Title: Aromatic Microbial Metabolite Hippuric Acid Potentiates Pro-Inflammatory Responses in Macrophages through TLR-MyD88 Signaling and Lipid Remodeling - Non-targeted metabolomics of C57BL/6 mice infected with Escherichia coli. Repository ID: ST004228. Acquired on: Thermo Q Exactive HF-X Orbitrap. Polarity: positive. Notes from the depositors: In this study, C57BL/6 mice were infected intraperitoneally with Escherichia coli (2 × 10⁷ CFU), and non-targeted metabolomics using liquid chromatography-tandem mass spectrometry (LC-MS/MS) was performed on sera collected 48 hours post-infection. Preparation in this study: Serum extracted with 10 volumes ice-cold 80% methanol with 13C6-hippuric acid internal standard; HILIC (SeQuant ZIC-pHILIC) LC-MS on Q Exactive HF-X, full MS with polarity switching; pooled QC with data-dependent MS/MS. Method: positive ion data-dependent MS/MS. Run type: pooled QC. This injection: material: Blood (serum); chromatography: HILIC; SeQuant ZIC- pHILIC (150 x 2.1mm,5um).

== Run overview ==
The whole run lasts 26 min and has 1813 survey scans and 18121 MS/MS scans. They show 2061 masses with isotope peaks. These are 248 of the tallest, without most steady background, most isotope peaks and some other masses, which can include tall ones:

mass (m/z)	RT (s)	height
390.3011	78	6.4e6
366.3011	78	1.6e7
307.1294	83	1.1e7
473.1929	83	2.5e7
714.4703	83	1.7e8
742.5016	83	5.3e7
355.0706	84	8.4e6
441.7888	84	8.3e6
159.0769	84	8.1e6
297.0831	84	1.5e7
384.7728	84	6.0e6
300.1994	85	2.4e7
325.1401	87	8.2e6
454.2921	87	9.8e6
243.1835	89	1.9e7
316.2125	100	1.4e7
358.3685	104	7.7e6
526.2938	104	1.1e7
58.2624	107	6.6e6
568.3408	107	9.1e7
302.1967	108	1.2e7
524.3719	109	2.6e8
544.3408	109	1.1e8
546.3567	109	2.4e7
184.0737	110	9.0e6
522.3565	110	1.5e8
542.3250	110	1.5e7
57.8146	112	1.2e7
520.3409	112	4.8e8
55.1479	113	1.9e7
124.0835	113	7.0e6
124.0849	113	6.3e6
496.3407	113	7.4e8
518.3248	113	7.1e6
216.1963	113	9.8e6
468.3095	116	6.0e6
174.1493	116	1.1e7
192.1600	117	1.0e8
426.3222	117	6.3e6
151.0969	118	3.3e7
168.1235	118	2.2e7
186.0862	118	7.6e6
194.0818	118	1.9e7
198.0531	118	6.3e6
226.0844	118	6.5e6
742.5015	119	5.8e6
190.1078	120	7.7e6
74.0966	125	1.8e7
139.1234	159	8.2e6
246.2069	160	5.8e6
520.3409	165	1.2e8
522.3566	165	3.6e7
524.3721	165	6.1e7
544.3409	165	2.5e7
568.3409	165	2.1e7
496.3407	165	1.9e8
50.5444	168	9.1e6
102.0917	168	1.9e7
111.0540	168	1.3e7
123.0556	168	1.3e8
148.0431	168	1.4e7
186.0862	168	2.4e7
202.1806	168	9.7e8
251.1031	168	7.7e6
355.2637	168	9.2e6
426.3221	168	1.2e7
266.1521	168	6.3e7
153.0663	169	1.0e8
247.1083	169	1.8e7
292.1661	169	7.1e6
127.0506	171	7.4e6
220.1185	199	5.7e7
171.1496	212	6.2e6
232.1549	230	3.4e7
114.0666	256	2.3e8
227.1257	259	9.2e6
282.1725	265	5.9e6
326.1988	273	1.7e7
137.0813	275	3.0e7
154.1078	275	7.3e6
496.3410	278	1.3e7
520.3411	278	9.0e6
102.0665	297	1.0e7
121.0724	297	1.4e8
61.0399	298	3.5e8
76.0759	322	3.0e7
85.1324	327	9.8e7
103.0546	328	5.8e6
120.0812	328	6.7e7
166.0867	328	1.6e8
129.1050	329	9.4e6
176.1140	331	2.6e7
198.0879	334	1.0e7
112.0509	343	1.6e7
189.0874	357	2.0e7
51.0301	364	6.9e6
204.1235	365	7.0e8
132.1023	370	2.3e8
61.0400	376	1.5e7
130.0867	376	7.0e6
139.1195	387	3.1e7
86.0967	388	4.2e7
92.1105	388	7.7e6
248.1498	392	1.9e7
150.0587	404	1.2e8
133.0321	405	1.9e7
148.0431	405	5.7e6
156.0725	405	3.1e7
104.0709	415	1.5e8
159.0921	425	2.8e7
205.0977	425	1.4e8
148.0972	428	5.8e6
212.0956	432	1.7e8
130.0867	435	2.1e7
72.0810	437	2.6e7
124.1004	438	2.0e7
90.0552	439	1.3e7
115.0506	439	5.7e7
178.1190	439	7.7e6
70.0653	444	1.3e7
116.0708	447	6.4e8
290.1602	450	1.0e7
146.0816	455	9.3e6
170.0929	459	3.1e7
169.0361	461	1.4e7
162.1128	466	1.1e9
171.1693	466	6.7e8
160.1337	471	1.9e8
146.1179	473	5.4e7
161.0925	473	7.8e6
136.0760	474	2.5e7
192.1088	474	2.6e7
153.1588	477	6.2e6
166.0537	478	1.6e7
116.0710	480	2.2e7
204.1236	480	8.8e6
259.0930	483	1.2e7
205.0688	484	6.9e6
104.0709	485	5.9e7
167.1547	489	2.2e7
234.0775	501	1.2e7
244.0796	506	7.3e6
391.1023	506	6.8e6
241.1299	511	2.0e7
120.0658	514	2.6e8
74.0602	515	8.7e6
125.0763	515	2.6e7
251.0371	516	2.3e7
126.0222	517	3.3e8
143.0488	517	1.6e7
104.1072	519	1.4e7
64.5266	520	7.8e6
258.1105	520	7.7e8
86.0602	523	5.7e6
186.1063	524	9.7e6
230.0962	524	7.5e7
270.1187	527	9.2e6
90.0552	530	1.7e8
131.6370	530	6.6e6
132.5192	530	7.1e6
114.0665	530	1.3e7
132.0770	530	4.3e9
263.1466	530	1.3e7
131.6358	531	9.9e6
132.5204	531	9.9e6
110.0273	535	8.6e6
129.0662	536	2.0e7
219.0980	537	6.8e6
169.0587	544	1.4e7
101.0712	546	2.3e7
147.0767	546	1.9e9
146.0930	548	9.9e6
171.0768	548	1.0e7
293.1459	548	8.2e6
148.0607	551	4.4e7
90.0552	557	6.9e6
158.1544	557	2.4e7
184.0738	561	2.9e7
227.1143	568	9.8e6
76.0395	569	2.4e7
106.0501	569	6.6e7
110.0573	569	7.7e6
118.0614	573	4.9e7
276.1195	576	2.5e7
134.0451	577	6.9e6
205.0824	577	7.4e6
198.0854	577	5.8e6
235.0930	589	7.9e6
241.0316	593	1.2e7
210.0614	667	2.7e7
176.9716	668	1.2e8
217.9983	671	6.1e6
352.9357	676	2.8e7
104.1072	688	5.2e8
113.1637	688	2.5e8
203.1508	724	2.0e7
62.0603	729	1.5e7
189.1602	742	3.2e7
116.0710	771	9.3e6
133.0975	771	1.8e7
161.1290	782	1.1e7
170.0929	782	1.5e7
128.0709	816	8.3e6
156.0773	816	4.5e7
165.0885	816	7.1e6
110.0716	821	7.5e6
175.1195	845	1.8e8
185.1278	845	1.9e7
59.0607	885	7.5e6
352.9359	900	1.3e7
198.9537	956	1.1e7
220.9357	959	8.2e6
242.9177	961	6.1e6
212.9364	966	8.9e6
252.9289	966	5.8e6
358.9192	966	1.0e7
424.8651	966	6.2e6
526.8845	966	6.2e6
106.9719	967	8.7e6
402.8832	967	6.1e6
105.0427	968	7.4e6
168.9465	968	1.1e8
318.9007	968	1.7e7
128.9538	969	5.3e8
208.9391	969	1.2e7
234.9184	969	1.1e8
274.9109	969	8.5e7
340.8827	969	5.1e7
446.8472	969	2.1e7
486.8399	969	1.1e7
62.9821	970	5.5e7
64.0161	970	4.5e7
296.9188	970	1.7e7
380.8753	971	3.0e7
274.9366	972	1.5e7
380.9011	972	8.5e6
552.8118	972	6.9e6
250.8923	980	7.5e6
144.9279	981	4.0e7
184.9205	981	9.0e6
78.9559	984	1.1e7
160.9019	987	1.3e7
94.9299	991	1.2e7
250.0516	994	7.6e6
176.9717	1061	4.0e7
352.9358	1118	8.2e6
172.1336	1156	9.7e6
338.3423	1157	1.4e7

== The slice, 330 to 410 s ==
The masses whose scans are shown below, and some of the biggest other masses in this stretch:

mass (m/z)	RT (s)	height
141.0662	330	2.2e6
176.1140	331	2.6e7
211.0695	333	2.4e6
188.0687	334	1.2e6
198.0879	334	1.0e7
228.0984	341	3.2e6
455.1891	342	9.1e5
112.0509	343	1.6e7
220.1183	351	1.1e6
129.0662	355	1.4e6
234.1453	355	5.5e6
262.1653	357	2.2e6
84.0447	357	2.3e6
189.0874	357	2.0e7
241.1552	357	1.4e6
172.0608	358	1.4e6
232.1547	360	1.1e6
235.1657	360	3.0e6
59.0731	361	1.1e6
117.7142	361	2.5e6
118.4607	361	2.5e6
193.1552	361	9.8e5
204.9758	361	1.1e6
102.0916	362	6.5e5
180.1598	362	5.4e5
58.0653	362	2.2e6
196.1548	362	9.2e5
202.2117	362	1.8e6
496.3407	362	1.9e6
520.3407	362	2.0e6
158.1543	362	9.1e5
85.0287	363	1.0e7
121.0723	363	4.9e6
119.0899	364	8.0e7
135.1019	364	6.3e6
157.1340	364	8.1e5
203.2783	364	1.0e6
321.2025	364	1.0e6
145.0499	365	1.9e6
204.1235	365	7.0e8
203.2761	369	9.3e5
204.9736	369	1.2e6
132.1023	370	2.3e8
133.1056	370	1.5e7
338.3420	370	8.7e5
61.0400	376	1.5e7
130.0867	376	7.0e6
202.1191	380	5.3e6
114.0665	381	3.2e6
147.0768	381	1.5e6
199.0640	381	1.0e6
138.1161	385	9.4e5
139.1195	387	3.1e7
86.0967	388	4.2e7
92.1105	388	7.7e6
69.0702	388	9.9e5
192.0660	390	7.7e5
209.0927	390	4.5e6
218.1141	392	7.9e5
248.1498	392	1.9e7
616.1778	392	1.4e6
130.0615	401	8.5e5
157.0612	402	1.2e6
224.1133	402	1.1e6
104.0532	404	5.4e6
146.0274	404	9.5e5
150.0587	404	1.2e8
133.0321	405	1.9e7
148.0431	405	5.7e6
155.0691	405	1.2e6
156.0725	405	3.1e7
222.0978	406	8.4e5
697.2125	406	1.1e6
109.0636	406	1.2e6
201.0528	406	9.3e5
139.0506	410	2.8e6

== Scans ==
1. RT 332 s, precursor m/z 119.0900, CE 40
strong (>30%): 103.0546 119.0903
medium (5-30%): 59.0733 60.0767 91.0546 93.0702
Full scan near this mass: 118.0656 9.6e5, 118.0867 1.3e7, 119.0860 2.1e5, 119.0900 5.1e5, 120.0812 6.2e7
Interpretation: Formula: undetermined. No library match.

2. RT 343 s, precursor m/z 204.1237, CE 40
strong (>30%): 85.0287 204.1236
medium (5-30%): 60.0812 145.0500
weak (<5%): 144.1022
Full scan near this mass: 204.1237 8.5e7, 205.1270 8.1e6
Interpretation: Ion formula C9H18NO4+; adduct and structure open.
Assigned peaks: 60.0812 = C3H10N+; 85.0287 = C4H5O2+; 145.0500 = C6H9O4+ loss of C3H9N; 204.1236 = C9H18NO4+ (precursor)

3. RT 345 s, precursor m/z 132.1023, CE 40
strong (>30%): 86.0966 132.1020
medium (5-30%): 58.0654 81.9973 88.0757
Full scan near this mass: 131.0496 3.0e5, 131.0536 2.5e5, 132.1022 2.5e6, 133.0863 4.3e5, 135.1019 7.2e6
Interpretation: Ion formula C6H14NO2+; adduct and structure open.
Assigned peaks: 58.0654 = C3H8N+ loss of C3H6O2; 86.0966 = C5H12N+ loss of CH2O2; 88.0757 = C4H10NO+ loss of C2H4O; 132.1020 = C6H14NO2+ (precursor)
Chance of each structure for C6H13NO2 [M+H]+: tert-leucine, CC(C)(C)C(N)C(=O)O 8%; Isoleucine, CCC(C)C(N)C(=O)O 4%; 1-[1-hydroxyethyl(methyl)amino]propan-2-one, CC(=O)CN(C)C(C)O 3%; not listed 85%

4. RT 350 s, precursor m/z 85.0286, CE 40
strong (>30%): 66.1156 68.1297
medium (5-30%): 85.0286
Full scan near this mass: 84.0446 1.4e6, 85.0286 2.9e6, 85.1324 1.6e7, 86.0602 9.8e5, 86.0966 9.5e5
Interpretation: Comes out with scan 2, which has this ion among its fragments, so it may be a piece broken off in the ion source. From this scan alone: Ion formula C4H5O2+; adduct and structure open. A better scan would help confirm this. Much of the strong signal is not assigned to this ion. The spectrum may be mixed.

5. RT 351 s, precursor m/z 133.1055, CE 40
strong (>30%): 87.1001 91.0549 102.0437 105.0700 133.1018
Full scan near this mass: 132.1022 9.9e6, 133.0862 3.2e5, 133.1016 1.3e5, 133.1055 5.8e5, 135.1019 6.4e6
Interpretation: Tentative composition C6H14NO2+. What was isolated is the M+1 isotope of that ion.

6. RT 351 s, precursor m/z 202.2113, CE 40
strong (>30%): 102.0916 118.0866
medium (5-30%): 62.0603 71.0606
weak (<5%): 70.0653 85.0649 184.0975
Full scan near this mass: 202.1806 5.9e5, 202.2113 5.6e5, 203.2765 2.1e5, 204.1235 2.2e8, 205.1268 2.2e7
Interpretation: Formula: undetermined. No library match. The spectrum may be mixed.

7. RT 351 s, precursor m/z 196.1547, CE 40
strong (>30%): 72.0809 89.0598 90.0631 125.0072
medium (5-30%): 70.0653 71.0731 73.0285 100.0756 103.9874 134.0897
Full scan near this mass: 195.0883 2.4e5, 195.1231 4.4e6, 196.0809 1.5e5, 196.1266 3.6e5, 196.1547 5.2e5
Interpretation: Tentative composition C8H22NO4+. This spectrum alone may not be enough to confirm it.
Assigned peaks: 73.0285 = C3H5O2+; 89.0598 = C4H9O2+

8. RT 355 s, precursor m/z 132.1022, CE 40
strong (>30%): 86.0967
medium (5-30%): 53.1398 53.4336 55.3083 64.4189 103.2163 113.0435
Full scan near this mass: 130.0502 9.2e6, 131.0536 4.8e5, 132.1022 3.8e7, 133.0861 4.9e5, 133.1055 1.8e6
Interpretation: Ion C6H14NO2+, likely [M+H]+ of C6H13NO2; structure open. A better scan would help confirm this.
Assigned peaks: 86.0967 = C5H12N+ loss of CH2O2
Chance of each structure for C6H13NO2 [M+H]+: Isoleucine, CCC(C)C(N)C(=O)O 27%; Leucine, CC(C)CC(N)C(=O)O 4%; not listed 69%

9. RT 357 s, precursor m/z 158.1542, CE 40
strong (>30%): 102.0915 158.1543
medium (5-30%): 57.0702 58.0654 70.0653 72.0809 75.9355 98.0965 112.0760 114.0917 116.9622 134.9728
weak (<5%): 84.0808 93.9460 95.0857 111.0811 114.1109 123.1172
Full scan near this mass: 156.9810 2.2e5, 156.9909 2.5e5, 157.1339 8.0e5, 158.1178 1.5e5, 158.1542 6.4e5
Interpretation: Ion formula C9H20NO+; adduct and structure open.
Assigned peaks: 57.0702 = C4H9+; 58.0654 = C3H8N+; 70.0653 = C4H8N+ loss of C5H12O; 72.0809 = C4H10N+ loss of C5H10O; 84.0808 = C5H10N+ loss of C4H10O; 95.0857 = C7H11+; 98.0965 = C6H12N+ loss of C3H8O; 102.0915 = C5H12NO+ loss of C4H8; 114.0917 = C6H12NO+ loss of C3H8; 123.1172 = C9H15+ loss of H2O + NH3; 158.1543 = C9H20NO+ (precursor)

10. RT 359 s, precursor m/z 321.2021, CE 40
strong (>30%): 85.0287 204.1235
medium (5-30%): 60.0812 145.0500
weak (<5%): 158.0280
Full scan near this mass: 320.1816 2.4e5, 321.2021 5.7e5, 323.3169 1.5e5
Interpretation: Tentative composition C14H29N2O6+.
Assigned peaks: 60.0812 = C3H10N+; 85.0287 = C4H5O2+; 145.0500 = C6H9O4+; 204.1235 = C9H18NO4+

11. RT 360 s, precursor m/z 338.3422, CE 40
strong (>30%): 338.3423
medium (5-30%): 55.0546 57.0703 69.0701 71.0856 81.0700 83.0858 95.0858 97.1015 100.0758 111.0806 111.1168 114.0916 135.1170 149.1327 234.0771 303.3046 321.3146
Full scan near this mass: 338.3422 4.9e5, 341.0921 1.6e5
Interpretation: Lipid FA 22:1 amide (C22H43NO, [M+H]+), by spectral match.
Assigned peaks: 55.0546 = C4H7+; 57.0703 = C4H9+; 69.0701 = C5H9+; 71.0856 = C5H11+; 81.0700 = C6H9+; 83.0858 = C6H11+; 95.0858 = C7H11+; 97.1015 = C7H13+; 100.0758 = C5H10NO+; 111.0806 = C7H11O+; 111.1168 = C8H15+; 114.0916 = C6H12NO+; 135.1170 = C10H15+; 149.1327 = C11H17+; 303.3046 = C22H39+ loss of H2O + NH3; 338.3423 = C22H44NO+ (precursor)

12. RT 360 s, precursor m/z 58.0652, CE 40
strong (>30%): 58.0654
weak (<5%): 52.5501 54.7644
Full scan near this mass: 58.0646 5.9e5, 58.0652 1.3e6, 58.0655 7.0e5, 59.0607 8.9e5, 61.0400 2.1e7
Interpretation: Ion formula C3H8N+; adduct and structure open. A better scan would help confirm this. The spectrum may be mixed.

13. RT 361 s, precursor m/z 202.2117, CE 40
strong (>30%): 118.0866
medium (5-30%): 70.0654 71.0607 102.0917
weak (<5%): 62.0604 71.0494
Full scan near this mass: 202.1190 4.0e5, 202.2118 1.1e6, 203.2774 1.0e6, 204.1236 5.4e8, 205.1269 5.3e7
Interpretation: Formula: undetermined. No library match.

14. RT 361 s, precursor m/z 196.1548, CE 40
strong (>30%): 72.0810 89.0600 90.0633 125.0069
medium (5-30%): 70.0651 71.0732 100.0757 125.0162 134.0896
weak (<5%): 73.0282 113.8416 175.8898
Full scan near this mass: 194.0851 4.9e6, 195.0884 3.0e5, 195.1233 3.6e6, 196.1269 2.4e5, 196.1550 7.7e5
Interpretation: Tentative composition C8H22NO4+. This spectrum alone may not be enough to confirm it.
Assigned peaks: 73.0282 = C3H5O2+; 89.0600 = C4H9O2+

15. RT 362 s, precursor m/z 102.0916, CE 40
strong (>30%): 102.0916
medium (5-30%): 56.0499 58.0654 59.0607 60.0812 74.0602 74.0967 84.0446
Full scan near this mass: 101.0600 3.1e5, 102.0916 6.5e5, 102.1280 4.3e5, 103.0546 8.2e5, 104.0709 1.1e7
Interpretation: Ion formula C5H12NO+; adduct and structure open.
Assigned peaks: 56.0499 = C3H6N+ loss of C2H6O; 58.0654 = C3H8N+ loss of C2H4O; 60.0812 = C3H10N+ loss of C2H2O; 74.0602 = C3H8NO+ loss of C2H4; 74.0967 = C4H12N+ loss of CO; 102.0916 = C5H12NO+ (precursor)

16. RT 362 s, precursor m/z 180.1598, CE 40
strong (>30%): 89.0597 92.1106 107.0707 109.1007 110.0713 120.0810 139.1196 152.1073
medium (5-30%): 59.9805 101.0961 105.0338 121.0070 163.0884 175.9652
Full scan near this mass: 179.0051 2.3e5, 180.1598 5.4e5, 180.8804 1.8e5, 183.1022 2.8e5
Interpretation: Tentative composition C8H22NO3+.

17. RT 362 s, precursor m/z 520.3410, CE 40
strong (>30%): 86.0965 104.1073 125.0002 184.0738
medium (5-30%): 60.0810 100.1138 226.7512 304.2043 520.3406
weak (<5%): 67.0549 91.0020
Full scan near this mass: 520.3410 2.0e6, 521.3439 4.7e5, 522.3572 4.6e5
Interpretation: Fragments are those of a lysophosphatidylcholine. Mass fits LPC 18:2, C26H50NO7P, as [M+H]+.
Assigned peaks: 60.0810 = C3H10N+; 67.0549 = C5H7+; 86.0965 = C5H12N+; 91.0020 = C2H3O4+; 104.1073 = C5H14NO+; 125.0002 = C2H6O4P+; 184.0738 = C5H15NO4P+; 304.2043 = C15H31NO3P+; 520.3406 = C26H51NO7P+ (precursor)

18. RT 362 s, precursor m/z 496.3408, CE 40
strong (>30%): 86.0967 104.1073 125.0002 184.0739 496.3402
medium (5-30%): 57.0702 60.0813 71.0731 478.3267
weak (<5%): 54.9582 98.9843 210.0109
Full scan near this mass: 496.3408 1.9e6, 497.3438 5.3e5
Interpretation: Level 3: LPC 16:0 | C24H50NO7P | [M+H]+.
Assigned peaks: 57.0702 = C4H9+; 60.0813 = C3H10N+; 86.0967 = C5H12N+; 98.9843 = H4O4P+; 104.1073 = C5H14NO+; 125.0002 = C2H6O4P+; 184.0739 = C5H15NO4P+; 496.3402 = C24H51NO7P+ (precursor)

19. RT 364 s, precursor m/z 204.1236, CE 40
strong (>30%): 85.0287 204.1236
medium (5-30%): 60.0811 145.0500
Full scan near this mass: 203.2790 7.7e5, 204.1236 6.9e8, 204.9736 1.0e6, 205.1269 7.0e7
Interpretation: Ion formula C9H18NO4+; adduct and structure open.
Assigned peaks: 60.0811 = C3H10N+; 85.0287 = C4H5O2+; 145.0500 = C6H9O4+ loss of C3H9N; 204.1236 = C9H18NO4+ (precursor)

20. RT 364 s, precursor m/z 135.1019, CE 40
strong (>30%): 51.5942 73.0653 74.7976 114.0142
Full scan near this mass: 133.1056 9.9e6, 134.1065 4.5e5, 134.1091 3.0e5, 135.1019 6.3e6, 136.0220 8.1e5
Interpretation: Ion formula C6H15O3+; adduct and structure open. A better scan would help confirm this. Much of the strong signal is not assigned to this ion.

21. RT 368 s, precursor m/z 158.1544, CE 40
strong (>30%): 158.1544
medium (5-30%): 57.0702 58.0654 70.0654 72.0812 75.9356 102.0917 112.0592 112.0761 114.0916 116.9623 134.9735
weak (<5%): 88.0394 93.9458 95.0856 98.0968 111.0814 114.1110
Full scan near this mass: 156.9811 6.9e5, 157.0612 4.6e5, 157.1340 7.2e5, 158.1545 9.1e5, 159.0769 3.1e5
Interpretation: Ion formula C9H20NO+; adduct and structure open.
Assigned peaks: 57.0702 = C4H9+; 58.0654 = C3H8N+; 70.0654 = C4H8N+ loss of C5H12O; 72.0812 = C4H10N+ loss of C5H10O; 95.0856 = C7H11+; 98.0968 = C6H12N+ loss of C3H8O; 102.0917 = C5H12NO+ loss of C4H8; 114.0916 = C6H12NO+ loss of C3H8; 158.1544 = C9H20NO+ (precursor)

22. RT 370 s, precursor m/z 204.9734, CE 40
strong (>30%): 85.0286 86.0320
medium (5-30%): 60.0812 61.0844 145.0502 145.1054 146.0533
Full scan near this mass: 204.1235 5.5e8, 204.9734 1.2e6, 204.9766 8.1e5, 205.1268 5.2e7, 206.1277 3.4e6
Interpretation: Formula: undetermined. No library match. The spectrum may be mixed.

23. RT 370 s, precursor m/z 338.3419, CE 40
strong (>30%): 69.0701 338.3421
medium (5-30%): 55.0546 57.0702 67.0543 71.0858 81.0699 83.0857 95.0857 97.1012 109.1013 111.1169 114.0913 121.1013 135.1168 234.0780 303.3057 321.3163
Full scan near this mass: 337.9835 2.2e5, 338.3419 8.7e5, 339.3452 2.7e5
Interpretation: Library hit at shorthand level: FA 22:1 amide | C22H43NO | [M+H]+.
Assigned peaks: 55.0546 = C4H7+; 57.0702 = C4H9+; 67.0543 = C5H7+; 69.0701 = C5H9+; 71.0858 = C5H11+; 81.0699 = C6H9+; 83.0857 = C6H11+; 95.0857 = C7H11+; 97.1012 = C7H13+; 109.1013 = C8H13+; 111.1169 = C8H15+; 114.0913 = C6H12NO+; 121.1013 = C9H13+; 135.1168 = C10H15+; 303.3057 = C22H39+ loss of H2O + NH3; 321.3163 = C22H41O+ loss of NH3; 338.3421 = C22H44NO+ (precursor)

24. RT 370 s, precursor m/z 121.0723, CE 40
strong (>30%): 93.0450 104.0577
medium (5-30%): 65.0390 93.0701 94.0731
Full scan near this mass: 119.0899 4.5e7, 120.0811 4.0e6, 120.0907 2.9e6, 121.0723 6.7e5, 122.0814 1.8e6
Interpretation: Formula: undetermined. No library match.

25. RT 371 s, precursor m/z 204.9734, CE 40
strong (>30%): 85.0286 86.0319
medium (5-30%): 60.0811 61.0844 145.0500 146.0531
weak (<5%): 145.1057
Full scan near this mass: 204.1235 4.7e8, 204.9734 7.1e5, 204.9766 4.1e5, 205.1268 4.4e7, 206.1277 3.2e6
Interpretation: Formula: undetermined. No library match. The spectrum may be mixed.

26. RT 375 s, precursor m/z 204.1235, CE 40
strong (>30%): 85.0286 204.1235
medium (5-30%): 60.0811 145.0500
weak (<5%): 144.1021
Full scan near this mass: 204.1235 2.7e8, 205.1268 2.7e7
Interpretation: Ion formula C9H18NO4+; adduct and structure open.
Assigned peaks: 60.0811 = C3H10N+; 85.0286 = C4H5O2+; 145.0500 = C6H9O4+ loss of C3H9N; 204.1235 = C9H18NO4+ (precursor)

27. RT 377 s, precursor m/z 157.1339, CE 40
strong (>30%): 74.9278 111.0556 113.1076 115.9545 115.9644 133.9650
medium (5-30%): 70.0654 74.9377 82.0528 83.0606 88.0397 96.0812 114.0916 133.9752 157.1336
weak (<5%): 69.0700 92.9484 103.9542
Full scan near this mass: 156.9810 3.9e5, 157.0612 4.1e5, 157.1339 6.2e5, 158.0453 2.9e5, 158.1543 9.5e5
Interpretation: Ion formula C8H17N2O+; adduct and structure open. This ion alone may not settle the call. Much of the strong signal is not assigned to this ion. The spectrum may be mixed.

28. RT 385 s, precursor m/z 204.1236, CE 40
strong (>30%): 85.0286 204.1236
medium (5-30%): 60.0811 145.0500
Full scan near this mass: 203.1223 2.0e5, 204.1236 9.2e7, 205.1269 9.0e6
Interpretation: Ion formula C9H18NO4+; adduct and structure open.
Assigned peaks: 60.0811 = C3H10N+; 85.0286 = C4H5O2+; 145.0500 = C6H9O4+ loss of C3H9N; 204.1236 = C9H18NO4+ (precursor)

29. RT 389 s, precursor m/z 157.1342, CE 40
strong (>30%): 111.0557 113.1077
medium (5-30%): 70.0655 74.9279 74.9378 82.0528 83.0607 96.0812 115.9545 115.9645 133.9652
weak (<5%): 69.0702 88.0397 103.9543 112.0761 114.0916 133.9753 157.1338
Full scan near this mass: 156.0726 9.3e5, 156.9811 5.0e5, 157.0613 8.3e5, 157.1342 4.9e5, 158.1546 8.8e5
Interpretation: Ion formula C8H17N2O+; adduct and structure open. This ion alone may not settle the call. Much of the strong signal is not assigned to this ion. The spectrum may be mixed.

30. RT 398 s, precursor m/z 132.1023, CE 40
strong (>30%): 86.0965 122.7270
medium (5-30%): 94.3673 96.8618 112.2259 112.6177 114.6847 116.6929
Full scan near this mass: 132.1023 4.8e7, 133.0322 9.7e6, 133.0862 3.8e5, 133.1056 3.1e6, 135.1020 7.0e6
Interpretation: Ion formula C6H14NO2+; adduct and structure open. A better scan would help confirm this. Much of the strong signal is not assigned to this ion.

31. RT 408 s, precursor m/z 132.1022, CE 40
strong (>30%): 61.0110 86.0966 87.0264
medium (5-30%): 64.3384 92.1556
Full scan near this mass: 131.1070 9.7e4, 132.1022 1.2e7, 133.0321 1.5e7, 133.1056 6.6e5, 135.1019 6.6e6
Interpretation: Ion C6H14NO2+, likely [M+H]+ of C6H13NO2; structure open. Much of the strong signal is not assigned to this ion.

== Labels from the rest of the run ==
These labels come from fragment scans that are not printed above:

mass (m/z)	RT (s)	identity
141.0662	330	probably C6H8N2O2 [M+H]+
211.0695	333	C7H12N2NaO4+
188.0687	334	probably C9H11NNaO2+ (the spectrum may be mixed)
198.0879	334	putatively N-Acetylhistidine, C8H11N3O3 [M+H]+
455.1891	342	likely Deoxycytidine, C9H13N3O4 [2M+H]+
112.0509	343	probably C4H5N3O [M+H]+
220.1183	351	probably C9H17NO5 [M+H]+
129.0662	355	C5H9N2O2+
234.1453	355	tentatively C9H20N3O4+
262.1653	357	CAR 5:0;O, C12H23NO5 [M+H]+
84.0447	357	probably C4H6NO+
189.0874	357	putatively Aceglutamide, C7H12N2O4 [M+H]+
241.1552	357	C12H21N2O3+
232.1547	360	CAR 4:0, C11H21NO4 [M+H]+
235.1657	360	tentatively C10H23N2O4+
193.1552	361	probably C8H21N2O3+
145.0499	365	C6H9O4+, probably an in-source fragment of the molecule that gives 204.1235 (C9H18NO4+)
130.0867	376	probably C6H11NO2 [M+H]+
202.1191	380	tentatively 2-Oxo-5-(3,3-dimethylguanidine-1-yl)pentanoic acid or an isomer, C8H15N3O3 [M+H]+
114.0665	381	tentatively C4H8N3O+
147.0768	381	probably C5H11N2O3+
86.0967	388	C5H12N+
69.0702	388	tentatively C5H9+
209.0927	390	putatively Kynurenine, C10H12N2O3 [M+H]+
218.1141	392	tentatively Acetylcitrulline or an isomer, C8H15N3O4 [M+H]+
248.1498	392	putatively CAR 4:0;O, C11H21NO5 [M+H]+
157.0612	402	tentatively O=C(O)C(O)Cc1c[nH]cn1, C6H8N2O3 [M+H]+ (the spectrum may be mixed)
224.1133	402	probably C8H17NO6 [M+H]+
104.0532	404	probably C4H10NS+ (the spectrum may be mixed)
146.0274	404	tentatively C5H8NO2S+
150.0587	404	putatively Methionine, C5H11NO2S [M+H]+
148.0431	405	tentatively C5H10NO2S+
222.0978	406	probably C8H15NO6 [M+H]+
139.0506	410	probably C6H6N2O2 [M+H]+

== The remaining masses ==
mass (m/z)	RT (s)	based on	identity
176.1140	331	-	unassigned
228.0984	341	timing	probably [M+H]+ of the molecule that gives 455.1891 (likely Deoxycytidine)
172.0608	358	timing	probably [M+H-NH3]+ of the molecule that gives 189.0874 (putatively Aceglutamide)
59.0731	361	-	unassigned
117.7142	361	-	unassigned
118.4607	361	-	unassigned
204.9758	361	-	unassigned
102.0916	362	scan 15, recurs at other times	C5H12NO+ (perhaps background, or a peak's tail)
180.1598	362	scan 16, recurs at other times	tentatively C8H22NO3+ (perhaps background, or a peak's tail)
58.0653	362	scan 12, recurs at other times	probably C3H8N+ (the spectrum may be mixed) (perhaps background, or a peak's tail)
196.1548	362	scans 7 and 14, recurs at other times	tentatively C8H22NO4+ (perhaps background, or a peak's tail)
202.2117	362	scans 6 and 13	unassigned
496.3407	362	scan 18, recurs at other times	LPC 16:0, C24H50NO7P [M+H]+ (perhaps background, or a peak's tail)
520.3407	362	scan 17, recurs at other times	LPC 18:2, C26H50NO7P [M+H]+ (perhaps background, or a peak's tail)
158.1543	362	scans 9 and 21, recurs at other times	C9H20NO+ (perhaps background, or a peak's tail)
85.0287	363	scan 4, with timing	C4H5O2+, probably an in-source fragment of the molecule that gives 204.1235 (C9H18NO4+)
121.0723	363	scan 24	unassigned
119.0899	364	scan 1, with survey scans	probably an isotope peak of 118.0865
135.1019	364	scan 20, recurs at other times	probably C6H15O3+ (the spectrum may be mixed) (perhaps background, or a peak's tail)
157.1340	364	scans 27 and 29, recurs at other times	probably C8H17N2O+ (the spectrum may be mixed) (perhaps background, or a peak's tail)
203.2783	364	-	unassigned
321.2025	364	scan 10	tentatively C14H29N2O6+
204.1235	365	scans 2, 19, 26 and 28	C9H18NO4+
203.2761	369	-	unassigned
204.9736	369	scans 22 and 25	unassigned
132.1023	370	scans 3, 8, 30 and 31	probably C6H13NO2 [M+H]+
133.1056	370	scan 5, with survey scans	probably an isotope peak of 132.1023
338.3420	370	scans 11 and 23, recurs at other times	putatively FA 22:1 amide, C22H43NO [M+H]+, usually a lab contaminant (perhaps background, or a peak's tail)
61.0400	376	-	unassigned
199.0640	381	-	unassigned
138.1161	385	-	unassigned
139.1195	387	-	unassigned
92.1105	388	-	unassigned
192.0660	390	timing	probably [M+H-NH3]+ of the molecule that gives 209.0927 (putatively Kynurenine)
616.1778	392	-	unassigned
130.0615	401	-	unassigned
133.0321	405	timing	probably [M+H-NH3]+ of the molecule that gives 150.0587 (putatively Methionine)
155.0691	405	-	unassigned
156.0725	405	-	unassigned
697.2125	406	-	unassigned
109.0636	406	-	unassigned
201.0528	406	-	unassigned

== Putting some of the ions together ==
- At 342 s, 2 masses probably come from one molecule, likely Deoxycytidine (C9H13N3O4): 455.1891 [2M+H]+ and 228.0984 [M+H]+.
- At 357 s, 2 masses probably come from one molecule, putatively Aceglutamide (C7H12N2O4): 189.0874 [M+H]+ and 172.0608 [M+H-NH3]+.
- At 390 s, 2 masses probably come from one molecule, putatively Kynurenine (C10H12N2O3): 209.0927 [M+H]+ and 192.0660 [M+H-NH3]+.
- At 404 s, 2 masses probably come from one molecule, putatively Methionine (C5H11NO2S): 150.0587 [M+H]+ and 133.0321 [M+H-NH3]+.